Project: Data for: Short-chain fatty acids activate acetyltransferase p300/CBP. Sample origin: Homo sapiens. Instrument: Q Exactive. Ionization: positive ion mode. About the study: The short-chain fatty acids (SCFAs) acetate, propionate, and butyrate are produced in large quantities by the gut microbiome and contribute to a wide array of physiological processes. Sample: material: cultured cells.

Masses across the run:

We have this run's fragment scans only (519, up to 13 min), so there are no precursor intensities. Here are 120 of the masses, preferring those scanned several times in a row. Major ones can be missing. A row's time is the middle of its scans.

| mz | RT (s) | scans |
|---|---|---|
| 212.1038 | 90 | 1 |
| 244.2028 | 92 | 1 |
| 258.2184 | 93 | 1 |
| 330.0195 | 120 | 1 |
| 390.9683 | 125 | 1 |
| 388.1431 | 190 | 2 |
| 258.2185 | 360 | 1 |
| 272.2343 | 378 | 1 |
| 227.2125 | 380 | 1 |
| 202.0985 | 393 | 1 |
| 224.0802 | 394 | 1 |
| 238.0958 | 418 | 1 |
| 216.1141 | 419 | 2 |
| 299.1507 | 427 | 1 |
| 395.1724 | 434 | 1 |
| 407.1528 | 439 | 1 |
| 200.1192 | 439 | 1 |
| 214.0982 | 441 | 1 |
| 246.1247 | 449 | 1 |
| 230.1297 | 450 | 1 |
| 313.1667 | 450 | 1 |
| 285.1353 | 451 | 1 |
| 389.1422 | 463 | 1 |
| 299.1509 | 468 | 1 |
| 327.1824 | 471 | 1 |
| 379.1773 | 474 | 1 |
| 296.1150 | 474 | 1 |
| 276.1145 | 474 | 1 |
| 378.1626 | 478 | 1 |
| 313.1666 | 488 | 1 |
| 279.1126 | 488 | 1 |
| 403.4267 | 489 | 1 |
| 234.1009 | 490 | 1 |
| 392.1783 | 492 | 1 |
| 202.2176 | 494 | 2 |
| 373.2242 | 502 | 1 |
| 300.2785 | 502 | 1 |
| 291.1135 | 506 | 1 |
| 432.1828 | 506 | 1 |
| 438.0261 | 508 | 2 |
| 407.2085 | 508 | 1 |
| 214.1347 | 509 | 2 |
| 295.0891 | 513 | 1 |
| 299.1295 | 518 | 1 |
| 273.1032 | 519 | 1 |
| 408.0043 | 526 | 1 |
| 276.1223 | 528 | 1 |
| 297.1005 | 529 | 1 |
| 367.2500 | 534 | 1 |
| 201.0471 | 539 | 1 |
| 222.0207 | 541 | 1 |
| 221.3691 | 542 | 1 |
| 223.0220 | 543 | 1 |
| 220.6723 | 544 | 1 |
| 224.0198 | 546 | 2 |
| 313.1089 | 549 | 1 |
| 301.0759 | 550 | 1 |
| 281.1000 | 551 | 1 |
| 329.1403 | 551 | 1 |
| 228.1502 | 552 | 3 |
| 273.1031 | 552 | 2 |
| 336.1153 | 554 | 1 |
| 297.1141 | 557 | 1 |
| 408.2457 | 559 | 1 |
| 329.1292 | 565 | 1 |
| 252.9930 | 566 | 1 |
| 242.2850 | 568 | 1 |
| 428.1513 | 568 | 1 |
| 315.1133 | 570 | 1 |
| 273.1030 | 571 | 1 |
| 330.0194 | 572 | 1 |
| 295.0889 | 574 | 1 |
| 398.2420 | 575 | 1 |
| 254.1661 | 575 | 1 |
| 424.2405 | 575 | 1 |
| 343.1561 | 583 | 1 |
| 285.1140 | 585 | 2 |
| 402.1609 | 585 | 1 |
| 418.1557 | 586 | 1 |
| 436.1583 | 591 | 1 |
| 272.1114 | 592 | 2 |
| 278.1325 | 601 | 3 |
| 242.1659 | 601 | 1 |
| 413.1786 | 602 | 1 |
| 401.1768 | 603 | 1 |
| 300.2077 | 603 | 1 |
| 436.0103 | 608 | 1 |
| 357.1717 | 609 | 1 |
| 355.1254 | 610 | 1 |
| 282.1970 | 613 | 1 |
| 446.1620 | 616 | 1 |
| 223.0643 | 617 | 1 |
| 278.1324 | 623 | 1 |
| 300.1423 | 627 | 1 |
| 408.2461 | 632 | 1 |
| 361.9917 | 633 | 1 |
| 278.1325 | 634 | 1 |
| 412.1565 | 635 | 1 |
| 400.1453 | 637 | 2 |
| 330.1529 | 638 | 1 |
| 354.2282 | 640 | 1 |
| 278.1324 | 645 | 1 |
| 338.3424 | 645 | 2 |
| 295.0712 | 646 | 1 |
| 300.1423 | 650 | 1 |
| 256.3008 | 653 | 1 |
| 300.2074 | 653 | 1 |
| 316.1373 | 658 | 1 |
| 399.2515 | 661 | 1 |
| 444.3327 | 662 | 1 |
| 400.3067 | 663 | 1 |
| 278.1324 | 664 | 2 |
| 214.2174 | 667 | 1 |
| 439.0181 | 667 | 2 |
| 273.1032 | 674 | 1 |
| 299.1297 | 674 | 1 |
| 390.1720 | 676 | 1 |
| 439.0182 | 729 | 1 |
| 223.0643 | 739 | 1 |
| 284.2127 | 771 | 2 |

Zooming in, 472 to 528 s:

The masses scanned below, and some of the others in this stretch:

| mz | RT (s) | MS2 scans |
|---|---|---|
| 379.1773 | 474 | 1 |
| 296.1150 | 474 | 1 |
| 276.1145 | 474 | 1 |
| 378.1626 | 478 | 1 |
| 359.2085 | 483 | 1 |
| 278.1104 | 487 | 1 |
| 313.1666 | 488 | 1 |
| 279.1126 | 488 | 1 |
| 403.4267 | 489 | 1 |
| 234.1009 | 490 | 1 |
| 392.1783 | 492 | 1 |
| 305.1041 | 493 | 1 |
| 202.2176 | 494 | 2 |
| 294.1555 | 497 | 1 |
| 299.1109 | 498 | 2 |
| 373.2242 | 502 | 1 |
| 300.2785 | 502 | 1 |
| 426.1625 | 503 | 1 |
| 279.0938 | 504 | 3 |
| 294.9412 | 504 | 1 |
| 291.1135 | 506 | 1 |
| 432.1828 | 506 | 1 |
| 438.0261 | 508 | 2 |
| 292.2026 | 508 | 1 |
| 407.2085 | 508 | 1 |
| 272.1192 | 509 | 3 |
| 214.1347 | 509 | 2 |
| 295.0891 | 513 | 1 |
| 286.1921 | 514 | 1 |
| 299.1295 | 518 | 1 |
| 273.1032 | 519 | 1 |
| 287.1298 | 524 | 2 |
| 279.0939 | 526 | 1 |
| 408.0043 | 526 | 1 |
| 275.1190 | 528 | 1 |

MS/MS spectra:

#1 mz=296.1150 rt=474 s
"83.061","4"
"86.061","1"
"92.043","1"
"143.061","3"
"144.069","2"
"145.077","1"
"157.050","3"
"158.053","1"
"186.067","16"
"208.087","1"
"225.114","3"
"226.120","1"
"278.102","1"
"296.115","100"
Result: Small ions: 157.050 C7H9O4+, 145.077 C9H9N2+, 143.061 C9H7N2+. Tentative formulas, best first: C15H14N5O2+, score 0.40. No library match.

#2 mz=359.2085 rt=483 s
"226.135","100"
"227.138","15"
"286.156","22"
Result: Tentative formulas, best first: C19H27N4O3+, score 0.12. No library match.

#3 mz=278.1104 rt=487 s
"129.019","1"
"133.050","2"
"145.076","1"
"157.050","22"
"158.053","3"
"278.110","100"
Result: Small ions: 157.050 C7H9O4+, 133.050 C5H9O4+, 129.019 C5H5O4+. No confident formula. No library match.

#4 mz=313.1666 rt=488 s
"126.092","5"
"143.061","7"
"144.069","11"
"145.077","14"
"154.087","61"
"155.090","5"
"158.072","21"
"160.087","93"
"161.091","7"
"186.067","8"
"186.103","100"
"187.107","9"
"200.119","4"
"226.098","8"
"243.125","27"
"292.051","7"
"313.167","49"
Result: Tentative formulas, best first: C17H21N4O2+, score 0.87. The first would be C17H20N4O2 as [M+H]+. If C17H21N4O2+: assigned ions: 243.125 C13H15N4O+, 226.098 C13H12N3O+, 200.119 C12H14N3+, 186.103 C11H12N3+, 186.067 C10H8N3O+, 160.087 C9H10N3+, 158.072 C9H8N3+, 154.087 C8H12NO2+, 145.077 C9H9N2+, 143.061 C9H7N2+, 126.092 C7H12NO+. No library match.

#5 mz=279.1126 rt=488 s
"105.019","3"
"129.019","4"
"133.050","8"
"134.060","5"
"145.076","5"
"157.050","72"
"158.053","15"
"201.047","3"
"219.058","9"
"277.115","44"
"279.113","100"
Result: Small ions: 157.050 C7H9O4+, 145.076 C9H9N2+, 133.050 C5H9O4+, 129.019 C5H5O4+. No confident formula. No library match.

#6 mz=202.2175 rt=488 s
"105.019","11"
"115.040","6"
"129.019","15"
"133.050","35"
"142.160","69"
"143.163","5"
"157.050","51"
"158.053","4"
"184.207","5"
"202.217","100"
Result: Likely formula C12H27NO ([M+H]+, ion C12H28NO+).

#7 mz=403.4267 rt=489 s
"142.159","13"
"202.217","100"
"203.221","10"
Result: Comes out with scan 6, and the two masses fit one molecule, C12H27NO, as [M+H]+ there and [2M+H]+ here. That would make the ion C24H55N2O2+.
Peak assignments: 202.217 = C12H28NO+; 142.159 = C9H20N+

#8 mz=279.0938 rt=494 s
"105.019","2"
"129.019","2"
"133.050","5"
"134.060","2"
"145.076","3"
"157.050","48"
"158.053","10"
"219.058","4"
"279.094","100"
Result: Tentative composition C18H16OP+.

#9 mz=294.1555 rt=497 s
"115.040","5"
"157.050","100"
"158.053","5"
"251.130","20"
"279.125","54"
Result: [M+NH4]+ of C12H20O7, probably Triethyl citrate, CCOC(=O)CC(O)(CC(=O)OCC)C(=O)OCC. (p = 0.79). Likely class: Carboxylic acids and derivatives.
Structure candidates for C12H20O7 [M+NH4]+, most likely first: Triethyl citrate, CCOC(=O)CC(O)(CC(=O)OCC)C(=O)OCC (79%); other (21%)
Peak assignments: 157.050 = C7H9O4+; 115.040 = C5H7O3+

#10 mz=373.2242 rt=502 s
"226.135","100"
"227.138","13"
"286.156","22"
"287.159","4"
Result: Tentative formulas, best first: C20H29N4O3+, score 0.12. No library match.

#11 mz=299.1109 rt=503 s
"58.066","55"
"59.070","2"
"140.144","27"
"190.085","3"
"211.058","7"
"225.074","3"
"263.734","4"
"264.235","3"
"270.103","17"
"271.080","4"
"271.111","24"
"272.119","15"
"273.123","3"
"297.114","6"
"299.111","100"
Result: The ion is C12H20NaO7+. A better scan would help confirm this. Some main peaks are unassigned, so the spectrum may be mixed.

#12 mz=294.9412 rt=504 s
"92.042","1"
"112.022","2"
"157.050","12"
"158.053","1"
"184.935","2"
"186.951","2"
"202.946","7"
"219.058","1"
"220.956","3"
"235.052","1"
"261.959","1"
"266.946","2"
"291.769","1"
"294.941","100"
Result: Neutral losses: CO to 266.946. No confident formula. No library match.

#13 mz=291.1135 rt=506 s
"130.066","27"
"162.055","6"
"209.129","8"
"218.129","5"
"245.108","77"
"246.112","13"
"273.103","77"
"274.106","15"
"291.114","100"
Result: Likely formula C18H14N2O2 ([M+H]+, ion C18H15N2O2+). (p = 0.87).
Peak assignments: 291.114 = precursor; 273.103 = C18H13N2O+ (loss of H2O); 245.108 = C17H13N2+ (loss of CH2O2); 162.055 = C9H8NO2+; 130.066 = C9H8N+

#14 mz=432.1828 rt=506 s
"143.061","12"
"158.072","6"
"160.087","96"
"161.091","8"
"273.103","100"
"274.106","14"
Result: Small ions: 160.087 C9H10N3+, 158.072 C9H8N3+, 143.061 C9H7N2+. Tentative formulas, best first: C19H26N7O3S+, score 0.14. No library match.

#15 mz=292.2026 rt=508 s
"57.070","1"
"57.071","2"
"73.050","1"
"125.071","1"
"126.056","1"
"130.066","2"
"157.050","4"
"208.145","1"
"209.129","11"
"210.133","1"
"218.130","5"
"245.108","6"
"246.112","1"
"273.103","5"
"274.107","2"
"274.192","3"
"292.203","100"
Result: Likely formula C16H25N3O2 ([M+H]+, ion C16H26N3O2+). (p = 0.87).
Structure candidates for C16H25N3O2 [M+H]+, most likely first: Cc1cnc(NC(=O)C(C)(C)C)cc1NC(=O)C(C)(C)C (in silico) (15%); Cc1cc(NC(=O)C(C)(C)C)ncc1NC(=O)C(C)(C)C (8%); other (77%)
Peak assignments: 292.203 = precursor; 274.192 = C16H24N3O+ (loss of H2O); 218.130 = C12H16N3O+ (loss of C4H10O); 209.129 = C11H17N2O2+ (loss of C5H9N); 208.145 = C11H18N3O+ (loss of C5H8O); 130.066 = C9H8N+; 126.056 = C6H8NO2+; 125.071 = C6H9N2O+; 57.071 = C4H9+; 57.070 = C4H9+

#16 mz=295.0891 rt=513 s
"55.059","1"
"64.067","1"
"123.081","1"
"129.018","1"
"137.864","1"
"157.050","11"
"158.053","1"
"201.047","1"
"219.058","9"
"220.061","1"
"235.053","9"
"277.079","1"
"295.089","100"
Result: The ion is C18H16O2P+.

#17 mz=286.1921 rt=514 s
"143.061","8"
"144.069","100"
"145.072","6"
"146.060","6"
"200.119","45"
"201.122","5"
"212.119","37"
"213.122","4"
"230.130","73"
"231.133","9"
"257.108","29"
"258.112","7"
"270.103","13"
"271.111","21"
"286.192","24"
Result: Neutral losses: C4H8 to 230.130. Small ions: 143.061 C9H7N2+. Tentative formulas, best first: C17H24N3O+, score 0.32. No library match.

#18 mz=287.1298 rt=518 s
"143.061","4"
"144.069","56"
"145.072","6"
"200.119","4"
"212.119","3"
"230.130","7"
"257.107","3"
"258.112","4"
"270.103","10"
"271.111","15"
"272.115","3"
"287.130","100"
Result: Tentative composition C18H15N4+. (p = 0.64).
Peak assignments: 287.130 = precursor; 271.111 = C18H13N3+•; 270.103 = C18H12N3+ (loss of NH3); 144.069 = C9H8N2+•; 143.061 = C9H7N2+

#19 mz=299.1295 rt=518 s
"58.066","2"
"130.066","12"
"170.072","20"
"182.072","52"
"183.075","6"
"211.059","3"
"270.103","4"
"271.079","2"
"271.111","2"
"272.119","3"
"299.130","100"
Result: Tentative composition C19H15N4+. (p = 0.58).
Peak assignments: 299.130 = precursor; 272.119 = C18H14N3+ (loss of HCN); 270.103 = C18H12N3+ (loss of CH3N); 182.072 = C11H8N3+; 170.072 = C10H8N3+; 130.066 = C9H8N+

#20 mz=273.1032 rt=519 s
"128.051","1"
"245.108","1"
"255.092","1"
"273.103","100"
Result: Likely formula C18H12N2O ([M+H]+, ion C18H13N2O+). (p = 0.97).
Structure candidates for C18H12N2O [M+H]+, most likely first: 3-(quinolin-2-ylmethylidene)-1H-indol-2-one, O=C1Nc2ccccc2C1=Cc1ccc2ccccc2n1 (21%); 2-quinolin-2-ylquinolin-3-ol, Oc1cc2ccccc2nc1-c1ccc2ccccc2n1 (4%); other (75%)
Peak assignments: 273.103 = precursor; 255.092 = C18H11N2+ (loss of H2O); 245.108 = C17H13N2+ (loss of CO); 128.051 = C9H6N+

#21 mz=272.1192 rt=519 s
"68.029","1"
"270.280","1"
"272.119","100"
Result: Tentative composition C18H14N3+. A better scan would help confirm this.

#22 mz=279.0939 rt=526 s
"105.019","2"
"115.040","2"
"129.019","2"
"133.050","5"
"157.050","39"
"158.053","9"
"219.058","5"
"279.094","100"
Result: Tentative composition C18H16OP+.

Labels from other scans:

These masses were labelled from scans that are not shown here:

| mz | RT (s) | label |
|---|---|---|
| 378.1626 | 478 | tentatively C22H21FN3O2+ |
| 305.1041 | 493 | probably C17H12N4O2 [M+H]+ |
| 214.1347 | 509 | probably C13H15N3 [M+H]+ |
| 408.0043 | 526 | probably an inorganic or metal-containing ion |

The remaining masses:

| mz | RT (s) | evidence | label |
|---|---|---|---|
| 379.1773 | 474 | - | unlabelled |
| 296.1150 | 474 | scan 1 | unlabelled |
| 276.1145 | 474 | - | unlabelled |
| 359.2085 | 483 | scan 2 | unlabelled |
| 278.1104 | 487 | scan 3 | unlabelled |
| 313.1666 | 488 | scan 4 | unlabelled |
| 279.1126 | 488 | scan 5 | unlabelled |
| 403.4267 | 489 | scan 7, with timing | probably [2M+H]+ of the molecule that gives 202.2176 (C12H27NO) |
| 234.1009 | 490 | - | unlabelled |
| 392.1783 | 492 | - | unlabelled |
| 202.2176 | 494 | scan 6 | probably C12H27NO [M+H]+ |
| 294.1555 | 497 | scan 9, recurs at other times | likely Triethyl citrate, C12H20O7 [M+NH4]+, usually a lab contaminant (perhaps background, or a peak's tail) |
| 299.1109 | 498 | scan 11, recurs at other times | probably C12H20NaO7+ (the spectrum may be mixed) (perhaps background, or a peak's tail) |
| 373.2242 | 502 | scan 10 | unlabelled |
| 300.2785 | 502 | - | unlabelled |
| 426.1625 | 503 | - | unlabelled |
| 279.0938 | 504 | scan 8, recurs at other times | tentatively C18H16OP+ (perhaps background, or a peak's tail) |
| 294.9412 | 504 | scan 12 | unlabelled |
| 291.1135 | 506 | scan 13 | probably C18H14N2O2 [M+H]+ |
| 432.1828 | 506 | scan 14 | unlabelled |
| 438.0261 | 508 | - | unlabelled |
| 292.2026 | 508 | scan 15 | probably C16H25N3O2 [M+H]+ |
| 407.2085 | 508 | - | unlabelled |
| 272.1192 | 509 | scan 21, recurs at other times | tentatively C18H14N3+ (perhaps background, or a peak's tail) |
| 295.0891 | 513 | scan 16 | probably C18H16O2P+ |
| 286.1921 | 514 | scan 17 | unlabelled |
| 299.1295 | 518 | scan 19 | tentatively C19H15N4+ |
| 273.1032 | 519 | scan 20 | probably C18H12N2O [M+H]+ |
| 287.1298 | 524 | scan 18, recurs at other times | tentatively C18H15N4+ (perhaps background, or a peak's tail) |
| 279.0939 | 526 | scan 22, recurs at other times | tentatively C18H16OP+ (perhaps background, or a peak's tail) |
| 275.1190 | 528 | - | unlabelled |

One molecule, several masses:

- At 494 s, 2 masses probably come from one molecule, C12H27NO: 202.2176 [M+H]+ and 403.4267 [2M+H]+.